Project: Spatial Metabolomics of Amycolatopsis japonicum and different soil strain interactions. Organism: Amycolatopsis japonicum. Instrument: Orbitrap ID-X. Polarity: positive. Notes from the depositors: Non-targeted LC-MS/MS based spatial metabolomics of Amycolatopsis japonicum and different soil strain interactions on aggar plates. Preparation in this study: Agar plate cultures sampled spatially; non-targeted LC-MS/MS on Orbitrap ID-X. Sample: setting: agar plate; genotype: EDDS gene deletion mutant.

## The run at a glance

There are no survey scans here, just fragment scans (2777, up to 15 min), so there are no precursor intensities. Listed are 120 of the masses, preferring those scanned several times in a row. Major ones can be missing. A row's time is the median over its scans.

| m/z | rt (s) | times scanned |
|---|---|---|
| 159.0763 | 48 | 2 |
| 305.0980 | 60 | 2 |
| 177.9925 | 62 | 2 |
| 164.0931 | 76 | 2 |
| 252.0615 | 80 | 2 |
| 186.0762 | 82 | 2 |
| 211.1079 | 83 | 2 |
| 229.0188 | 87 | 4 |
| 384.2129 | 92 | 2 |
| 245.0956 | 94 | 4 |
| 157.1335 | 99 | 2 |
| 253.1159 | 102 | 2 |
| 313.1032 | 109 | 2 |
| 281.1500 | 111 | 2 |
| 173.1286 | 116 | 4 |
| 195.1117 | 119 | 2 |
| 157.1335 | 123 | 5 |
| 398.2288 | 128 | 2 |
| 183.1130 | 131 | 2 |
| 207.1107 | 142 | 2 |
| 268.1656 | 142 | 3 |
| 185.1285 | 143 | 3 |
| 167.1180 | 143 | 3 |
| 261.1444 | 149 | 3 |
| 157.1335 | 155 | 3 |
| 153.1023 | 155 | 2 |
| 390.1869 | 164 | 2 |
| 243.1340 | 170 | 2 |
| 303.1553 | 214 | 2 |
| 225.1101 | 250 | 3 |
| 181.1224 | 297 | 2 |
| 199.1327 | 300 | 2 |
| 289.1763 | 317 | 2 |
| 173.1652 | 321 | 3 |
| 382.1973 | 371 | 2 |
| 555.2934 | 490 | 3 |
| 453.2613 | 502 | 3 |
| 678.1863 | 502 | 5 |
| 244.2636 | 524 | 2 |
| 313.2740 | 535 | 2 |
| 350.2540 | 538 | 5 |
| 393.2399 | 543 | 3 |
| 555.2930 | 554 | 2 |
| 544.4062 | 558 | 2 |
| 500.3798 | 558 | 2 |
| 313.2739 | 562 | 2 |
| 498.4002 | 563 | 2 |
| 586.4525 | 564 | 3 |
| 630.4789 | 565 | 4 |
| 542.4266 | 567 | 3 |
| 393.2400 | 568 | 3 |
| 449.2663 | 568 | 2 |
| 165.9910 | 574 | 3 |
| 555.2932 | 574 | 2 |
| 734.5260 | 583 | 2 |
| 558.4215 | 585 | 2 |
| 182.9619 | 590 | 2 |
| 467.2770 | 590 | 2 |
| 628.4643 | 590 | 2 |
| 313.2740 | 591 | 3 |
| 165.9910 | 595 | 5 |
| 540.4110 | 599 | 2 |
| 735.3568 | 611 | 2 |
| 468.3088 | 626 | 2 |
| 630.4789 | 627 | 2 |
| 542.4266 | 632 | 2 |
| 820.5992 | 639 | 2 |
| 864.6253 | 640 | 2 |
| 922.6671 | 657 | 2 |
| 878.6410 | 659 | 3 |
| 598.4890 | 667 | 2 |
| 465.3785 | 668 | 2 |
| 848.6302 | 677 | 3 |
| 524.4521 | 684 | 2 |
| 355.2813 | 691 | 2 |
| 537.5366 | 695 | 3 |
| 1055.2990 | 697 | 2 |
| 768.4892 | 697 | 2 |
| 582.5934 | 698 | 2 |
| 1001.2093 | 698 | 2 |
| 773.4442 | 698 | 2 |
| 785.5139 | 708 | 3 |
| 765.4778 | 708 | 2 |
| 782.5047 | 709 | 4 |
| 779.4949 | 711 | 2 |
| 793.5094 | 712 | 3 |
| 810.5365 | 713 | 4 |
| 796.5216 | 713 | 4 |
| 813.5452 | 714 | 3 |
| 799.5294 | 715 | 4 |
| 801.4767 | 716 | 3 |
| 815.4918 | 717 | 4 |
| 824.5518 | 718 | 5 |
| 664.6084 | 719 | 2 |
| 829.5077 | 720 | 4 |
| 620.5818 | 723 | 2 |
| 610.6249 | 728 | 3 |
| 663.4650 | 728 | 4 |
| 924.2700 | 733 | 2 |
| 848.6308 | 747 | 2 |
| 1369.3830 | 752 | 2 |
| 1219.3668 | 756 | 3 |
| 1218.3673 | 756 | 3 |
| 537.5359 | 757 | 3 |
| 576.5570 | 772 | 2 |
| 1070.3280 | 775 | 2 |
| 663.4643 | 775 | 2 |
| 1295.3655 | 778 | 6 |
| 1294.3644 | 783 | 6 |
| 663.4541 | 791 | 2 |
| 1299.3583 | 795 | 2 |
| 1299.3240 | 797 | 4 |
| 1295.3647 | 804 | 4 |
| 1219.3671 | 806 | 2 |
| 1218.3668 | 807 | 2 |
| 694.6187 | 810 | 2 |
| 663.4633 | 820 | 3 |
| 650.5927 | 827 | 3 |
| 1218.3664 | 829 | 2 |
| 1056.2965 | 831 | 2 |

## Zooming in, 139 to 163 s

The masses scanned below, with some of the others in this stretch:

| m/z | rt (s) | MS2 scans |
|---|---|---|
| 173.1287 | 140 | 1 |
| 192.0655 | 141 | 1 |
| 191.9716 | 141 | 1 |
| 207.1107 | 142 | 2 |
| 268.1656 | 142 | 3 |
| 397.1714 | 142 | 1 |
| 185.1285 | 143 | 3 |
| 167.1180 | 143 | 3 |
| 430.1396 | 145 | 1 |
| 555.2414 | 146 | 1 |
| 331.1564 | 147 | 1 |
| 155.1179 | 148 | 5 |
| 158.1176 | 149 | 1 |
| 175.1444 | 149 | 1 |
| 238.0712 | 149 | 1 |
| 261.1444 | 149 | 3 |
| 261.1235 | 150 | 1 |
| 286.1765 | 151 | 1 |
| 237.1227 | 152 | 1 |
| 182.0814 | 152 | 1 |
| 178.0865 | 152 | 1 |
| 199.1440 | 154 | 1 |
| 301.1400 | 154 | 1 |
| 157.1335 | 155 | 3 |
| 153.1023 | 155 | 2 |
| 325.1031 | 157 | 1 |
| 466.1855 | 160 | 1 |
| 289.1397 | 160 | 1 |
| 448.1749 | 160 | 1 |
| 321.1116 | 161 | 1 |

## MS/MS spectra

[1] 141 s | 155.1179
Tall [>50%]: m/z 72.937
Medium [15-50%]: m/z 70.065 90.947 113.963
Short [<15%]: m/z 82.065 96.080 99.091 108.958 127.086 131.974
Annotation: Ion formula probably C8H15N2O+. Much of the strong signal is not assigned to this ion.

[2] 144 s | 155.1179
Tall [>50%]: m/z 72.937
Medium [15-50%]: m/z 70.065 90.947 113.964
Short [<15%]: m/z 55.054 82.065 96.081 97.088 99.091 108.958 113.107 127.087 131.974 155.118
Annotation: Ion formula probably C8H15N2O+. Much of the strong signal is not assigned to this ion.

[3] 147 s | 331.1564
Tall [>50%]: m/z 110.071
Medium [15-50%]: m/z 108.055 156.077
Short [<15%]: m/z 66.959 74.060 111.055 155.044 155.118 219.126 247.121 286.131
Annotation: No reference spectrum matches. Formula: undetermined. Small ions: 156.077 C6H10N3O2+, 111.055 C5H7N2O+, 110.071 C5H8N3+, 108.055 C5H6N3+, 74.060 C3H8NO+. Often a marker: 110.071 (histidine immonium); isomers are possible.

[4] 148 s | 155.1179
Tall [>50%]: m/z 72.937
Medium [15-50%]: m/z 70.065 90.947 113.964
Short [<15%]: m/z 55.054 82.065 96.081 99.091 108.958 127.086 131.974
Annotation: Ion formula probably C8H15N2O+. Much of the strong signal is not assigned to this ion.

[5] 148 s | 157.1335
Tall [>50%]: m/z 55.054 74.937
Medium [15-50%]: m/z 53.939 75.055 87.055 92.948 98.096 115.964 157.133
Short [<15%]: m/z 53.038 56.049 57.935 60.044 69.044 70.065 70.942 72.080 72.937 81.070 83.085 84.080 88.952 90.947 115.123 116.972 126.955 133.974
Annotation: C8H17N2O+; most likely C8H16N2O as [M+H]+. No structure assigned.
Assigned peaks:
  157.133: C8H17N2O+ (precursor)
  115.123: C6H15N2+ loss of C2H2O
  98.096: C6H12N+ loss of C2H5NO
  87.055: C3H7N2O+ loss of C5H10
  84.080: C5H10N+ loss of C3H7NO
  83.085: C6H11+ loss of C2H6N2O
  75.055: C2H7N2O+ loss of C6H10
  70.065: C4H8N+ loss of C4H9NO
  56.049: C3H6N+ loss of C5H11NO
  55.054: C4H7+ loss of C4H10N2O

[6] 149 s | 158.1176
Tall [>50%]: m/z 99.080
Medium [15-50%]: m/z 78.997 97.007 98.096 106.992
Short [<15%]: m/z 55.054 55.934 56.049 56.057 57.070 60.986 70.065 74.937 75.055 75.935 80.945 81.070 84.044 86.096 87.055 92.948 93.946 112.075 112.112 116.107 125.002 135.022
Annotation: The ion is C8H16NO2+.
Assigned peaks:
  116.107: C6H14NO+ loss of C2H2O
  112.112: C7H14N+ loss of CH2O2
  112.075: C6H10NO+ loss of C2H6O
  99.080: C6H11O+ loss of C2H5NO
  98.096: C6H12N+ loss of C2H4O2
  84.044: C4H6NO+ loss of C4H10O
  81.070: C6H9+ loss of C2H7NO2
  70.065: C4H8N+ loss of C4H8O2
  56.049: C3H6N+ loss of C5H10O2
  55.054: C4H7+ loss of C4H9NO2

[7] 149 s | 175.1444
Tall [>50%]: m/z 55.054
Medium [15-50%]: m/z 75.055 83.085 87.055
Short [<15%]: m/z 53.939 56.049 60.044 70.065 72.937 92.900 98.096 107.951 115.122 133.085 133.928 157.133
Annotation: C8H19N2O2+; most likely C8H18N2O2 as [M+H]+. No structure assigned.
Assigned peaks:
  157.133: C8H17N2O+ loss of H2O
  115.122: C6H15N2+ loss of C2H4O2
  98.096: C6H12N+ loss of C2H7NO2
  87.055: C3H7N2O+ loss of C5H12O
  83.085: C6H11+ loss of C2H8N2O2
  75.055: C2H7N2O+ loss of C6H12O
  70.065: C4H8N+ loss of C4H11NO2
  60.044: C2H6NO+ loss of C6H13NO
  56.049: C3H6N+ loss of C5H13NO2
  55.054: C4H7+ loss of C4H12N2O2

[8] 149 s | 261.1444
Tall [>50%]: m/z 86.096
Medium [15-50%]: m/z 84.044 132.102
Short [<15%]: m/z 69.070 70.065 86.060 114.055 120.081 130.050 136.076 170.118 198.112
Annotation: Level 3: C11H20N2O5 | [M+H]+ | gamma-Glutamylleucine or isomer | CC(C)CC(N=C(O)CCC(N)C(=O)O)C(=O)O. Compound class: Organic acids and derivatives / Carboxylic acids and derivatives.
Assigned peaks:
  198.112: C10H16NO3+ loss of CH5NO2
  170.118: C9H16NO2+ loss of C2H5NO3
  132.102: C6H14NO2+ loss of C5H7NO3
  130.050: C5H8NO3+ loss of C6H13NO2
  86.096: C5H12N+ loss of C6H9NO5
  86.060: C4H8NO+ loss of C7H13NO4
  84.044: C4H6NO+ loss of C7H15NO4

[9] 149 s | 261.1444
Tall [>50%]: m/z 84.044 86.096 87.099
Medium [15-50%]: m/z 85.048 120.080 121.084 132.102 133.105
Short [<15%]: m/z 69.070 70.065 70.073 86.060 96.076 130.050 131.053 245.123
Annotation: [M+H]+ of C11H20N2O5; probably gamma-Glutamylleucine, CC(C)CC(NC(=O)CCC(N)C(=O)O)C(=O)O or a near isomer. Likely class: Carboxylic acids and derivatives.
Possible structures for C11H20N2O5 [M+H]+ (probability):
  gamma-Glutamylleucine, CC(C)CC(NC(=O)CCC(N)C(=O)O)C(=O)O 30%
  Glu-Leu, CC(C)CC(NC(=O)C(N)CCC(=O)O)C(=O)O 4%
  gamma-Glu-Ile, CCC(C)C(NC(=O)CCC(N)C(=O)O)C(=O)O 4%
  something else 62%
Assigned peaks:
  132.102: C6H14NO2+ loss of C5H7NO3
  130.050: C5H8NO3+ loss of C6H13NO2
  120.080: C8H10N+
  86.096: C5H12N+ loss of C6H9NO5
  86.060: C4H8NO+ loss of C7H13NO4
  84.044: C4H6NO+ loss of C7H15NO4
  70.065: C4H8N+ loss of C7H13NO5
  69.070: C5H9+ loss of C6H12N2O5

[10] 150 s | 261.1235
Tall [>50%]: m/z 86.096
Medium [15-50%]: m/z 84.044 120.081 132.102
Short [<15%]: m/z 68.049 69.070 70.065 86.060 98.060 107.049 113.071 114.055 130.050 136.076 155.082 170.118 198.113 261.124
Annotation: C14H17N2O3+; most likely C14H16N2O3 as [M+H]+. No structure assigned. Likely class: Carboxylic acids and derivatives.
Possible structures for C14H16N2O3 [M+H]+ (probability):
  cyclo(Phe-4-Hyp), O=C1C(Cc2ccccc2)N=C(O)C2CC(O)CN12 28%
  cyclo(tyrosyl-prolyl), O=C1NC(Cc2ccc(O)cc2)C(=O)N2CCCC12 25%
  cyclo(-L-Phe-D-6-Hyp), O=C1C(Cc2ccccc2)N=C(O)C2(O)CCCN12 12%
  something else 35%
Assigned peaks:
  261.124: C14H17N2O3+ (precursor)
  136.076: C8H10NO+ loss of C6H7NO2
  130.050: C5H8NO3+ loss of C9H9N
  120.081: C8H10N+ loss of C6H7NO3
  114.055: C5H8NO2+ loss of C9H9NO
  107.049: C7H7O+ loss of C7H10N2O2
  98.060: C5H8NO+ loss of C9H9NO2
  86.096: C5H12N+ loss of C9H5NO3
  86.060: C4H8NO+ loss of C10H9NO2
  84.044: C4H6NO+ loss of C10H11NO2
  70.065: C4H8N+ loss of C10H9NO3
  69.070: C5H9+ loss of C9H8N2O3
  68.049: C4H6N+ loss of C10H11NO3

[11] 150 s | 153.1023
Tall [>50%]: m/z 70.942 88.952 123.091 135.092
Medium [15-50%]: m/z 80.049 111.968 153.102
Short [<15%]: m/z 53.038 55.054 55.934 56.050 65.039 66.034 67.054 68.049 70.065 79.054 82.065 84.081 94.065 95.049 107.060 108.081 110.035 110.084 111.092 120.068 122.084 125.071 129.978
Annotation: C8H13N2O+; most likely C8H12N2O as [M+H]+. No structure assigned. Likely class: Diazines.
Possible structures for C8H12N2O [M+H]+ (probability):
  2-(3,6-dimethylpyrazin-2-yl)ethanol, Cc1cnc(C)c(CCO)n1 10%
  2-(5,6-dimethylpyrazin-2-yl)ethanol, Cc1ncc(CCO)nc1C 6%
  Cc1cnc(CCO)c(C)n1 (in silico) 3%
  something else 81%
Assigned peaks:
  153.102: C8H13N2O+ (precursor)
  135.092: C8H11N2+ loss of H2O
  125.071: C6H9N2O+ loss of C2H4
  123.091: C7H11N2+ loss of CH2O
  122.084: C7H10N2+•
  111.092: C6H11N2+ loss of C2H2O
  107.060: C6H7N2+ loss of C2H6O
  94.065: C6H8N+ loss of C2H5NO
  84.081: C5H10N+ loss of C3H3NO
  82.065: C5H8N+ loss of C3H5NO
  80.049: C5H6N+ loss of C3H7NO
  70.065: C4H8N+ loss of C4H5NO
  68.049: C4H6N+ loss of C4H7NO
  67.054: C5H7+ loss of C3H6N2O
  65.039: C5H5+ loss of C3H8N2O
  56.050: C3H6N+ loss of C5H7NO
  55.054: C4H7+ loss of C4H6N2O
  53.038: C4H5+ loss of C4H8N2O

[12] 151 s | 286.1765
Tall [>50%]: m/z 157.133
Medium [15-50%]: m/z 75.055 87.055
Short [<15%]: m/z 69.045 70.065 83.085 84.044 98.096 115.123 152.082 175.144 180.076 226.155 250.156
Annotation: C13H24N3O4+; most likely C13H23N3O4 as [M+H]+. No structure assigned. A better scan would help confirm this.
Possible structures for C13H23N3O4 [M+H]+ (probability):
  Gly-Pro-Ile, CCC(C)C(NC(=O)C1CCCN1C(=O)CN)C(=O)O 13%
  Gly-Pro-Leu, CC(C)CC(NC(=O)C1CCCN1C(=O)CN)C(=O)O 8%
  something else 79%
Assigned peaks:
  226.155: C11H20N3O2+ loss of C2H4O2
  175.144: C8H19N2O2+ loss of C5H5NO2
  157.133: C8H17N2O+ loss of C5H7NO3
  152.082: C7H10N3O+ loss of C6H14O3
  115.123: C6H15N2+ loss of C7H9NO4
  98.096: C6H12N+ loss of C7H12N2O4
  87.055: C3H7N2O+ loss of C10H17NO3
  84.044: C4H6NO+
  83.085: C6H11+
  75.055: C2H7N2O+

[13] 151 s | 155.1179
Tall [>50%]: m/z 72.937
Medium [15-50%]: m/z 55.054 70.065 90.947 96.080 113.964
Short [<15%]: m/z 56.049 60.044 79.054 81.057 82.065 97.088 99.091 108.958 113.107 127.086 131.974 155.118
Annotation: Ion formula probably C8H15N2O+. Much of the strong signal is not assigned to this ion.

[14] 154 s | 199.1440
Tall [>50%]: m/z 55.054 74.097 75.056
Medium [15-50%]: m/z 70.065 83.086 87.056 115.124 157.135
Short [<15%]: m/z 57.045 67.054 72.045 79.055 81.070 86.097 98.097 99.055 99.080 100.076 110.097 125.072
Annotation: C10H19N2O2+; most likely C10H18N2O2 as [M+H]+. No structure assigned.
Assigned peaks:
  125.072: C6H9N2O+ loss of C4H10O
  115.124: C6H15N2+ loss of C4H4O2
  110.097: C7H12N+ loss of C3H7NO2
  100.076: C5H10NO+ loss of C5H9NO
  98.097: C6H12N+ loss of C4H7NO2
  87.056: C3H7N2O+ loss of C7H12O
  86.097: C5H12N+ loss of C5H7NO2
  83.086: C6H11+ loss of C4H8N2O2
  81.070: C6H9+ loss of C4H10N2O2
  79.055: C6H7+ loss of C4H12N2O2
  75.056: C2H7N2O+ loss of C8H12O
  74.097: C4H12N+ loss of C6H7NO2
  72.045: C3H6NO+ loss of C7H13NO
  70.065: C4H8N+ loss of C6H11NO2
  57.045: C2H5N2+ loss of C8H14O2
  55.054: C4H7+ loss of C6H12N2O2

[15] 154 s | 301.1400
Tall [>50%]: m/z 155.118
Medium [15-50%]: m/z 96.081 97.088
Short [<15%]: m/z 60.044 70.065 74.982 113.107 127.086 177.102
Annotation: Ion formula probably C13H21N2O6+. This ion alone may not settle the call.
Assigned peaks:
  177.102: C10H13N2O+ loss of C3H8O5
  155.118: C8H15N2O+ loss of C5H6O5
  127.086: C6H11N2O+ loss of C7H10O5
  113.107: C6H13N2+ loss of C7H8O6
  96.081: C6H10N+
  70.065: C4H8N+
  60.044: C2H6NO+

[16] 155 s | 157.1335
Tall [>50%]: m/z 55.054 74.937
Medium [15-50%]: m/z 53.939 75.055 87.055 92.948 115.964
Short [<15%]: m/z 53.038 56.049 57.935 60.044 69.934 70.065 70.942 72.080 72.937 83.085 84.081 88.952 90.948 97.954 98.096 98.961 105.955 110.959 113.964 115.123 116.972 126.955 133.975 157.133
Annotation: C8H17N2O+; most likely C8H16N2O as [M+H]+. No structure assigned. Much of the strong signal is not assigned to this ion.

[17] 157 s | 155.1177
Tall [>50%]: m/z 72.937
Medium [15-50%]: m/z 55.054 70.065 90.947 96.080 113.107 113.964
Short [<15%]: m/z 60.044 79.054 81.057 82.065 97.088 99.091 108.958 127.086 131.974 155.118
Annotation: Ion formula probably C8H15N2O+. Much of the strong signal is not assigned to this ion.

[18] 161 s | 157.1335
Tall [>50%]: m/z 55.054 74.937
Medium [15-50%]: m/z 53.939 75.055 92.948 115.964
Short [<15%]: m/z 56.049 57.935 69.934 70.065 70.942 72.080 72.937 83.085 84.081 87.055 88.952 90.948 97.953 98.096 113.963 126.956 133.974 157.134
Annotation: C8H17N2O+; most likely C8H16N2O as [M+H]+. No structure assigned. Much of the strong signal is not assigned to this ion.

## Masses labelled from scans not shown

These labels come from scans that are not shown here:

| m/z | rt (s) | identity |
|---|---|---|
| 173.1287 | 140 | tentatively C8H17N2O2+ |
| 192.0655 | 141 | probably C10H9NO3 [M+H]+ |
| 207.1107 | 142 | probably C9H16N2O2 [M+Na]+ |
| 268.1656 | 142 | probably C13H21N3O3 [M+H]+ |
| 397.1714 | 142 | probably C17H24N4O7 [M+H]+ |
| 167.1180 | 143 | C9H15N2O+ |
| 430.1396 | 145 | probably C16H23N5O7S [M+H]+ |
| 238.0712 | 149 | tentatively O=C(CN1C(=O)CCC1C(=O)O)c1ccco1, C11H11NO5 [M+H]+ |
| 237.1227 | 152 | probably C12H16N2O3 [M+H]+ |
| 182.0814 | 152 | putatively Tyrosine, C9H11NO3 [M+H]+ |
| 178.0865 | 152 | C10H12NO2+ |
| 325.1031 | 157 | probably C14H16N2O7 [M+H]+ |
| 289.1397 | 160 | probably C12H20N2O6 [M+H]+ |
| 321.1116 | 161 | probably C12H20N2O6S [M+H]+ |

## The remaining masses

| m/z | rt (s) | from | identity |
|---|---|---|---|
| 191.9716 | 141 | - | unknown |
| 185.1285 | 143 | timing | probably [M+H]+ of the molecule that gives 207.1107 (C9H16N2O2) |
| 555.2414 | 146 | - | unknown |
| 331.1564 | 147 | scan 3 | unknown |
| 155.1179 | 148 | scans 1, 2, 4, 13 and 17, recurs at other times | tentatively C8H15N2O+ (the spectrum may be mixed) (perhaps background, or a peak's tail) |
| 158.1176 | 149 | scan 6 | C8H16NO2+ |
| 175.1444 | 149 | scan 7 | probably C8H18N2O2 [M+H]+ |
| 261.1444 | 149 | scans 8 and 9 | likely gamma-Glutamylleucine or an isomer, C11H20N2O5 [M+H]+ |
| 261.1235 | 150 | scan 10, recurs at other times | probably C14H16N2O3 [M+H]+ (perhaps background, or a peak's tail) |
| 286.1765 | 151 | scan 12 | probably C13H23N3O4 [M+H]+ |
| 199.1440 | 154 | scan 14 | probably C10H18N2O2 [M+H]+ |
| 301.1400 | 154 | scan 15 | tentatively C13H21N2O6+ |
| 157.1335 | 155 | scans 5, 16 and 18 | probably C8H16N2O [M+H]+ |
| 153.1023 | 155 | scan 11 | probably C8H12N2O [M+H]+ |
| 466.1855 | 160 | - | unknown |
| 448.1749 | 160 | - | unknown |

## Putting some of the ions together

- At 142 s, 2 masses probably come from one molecule, C9H16N2O2: 207.1107 [M+Na]+ and 185.1285 [M+H]+.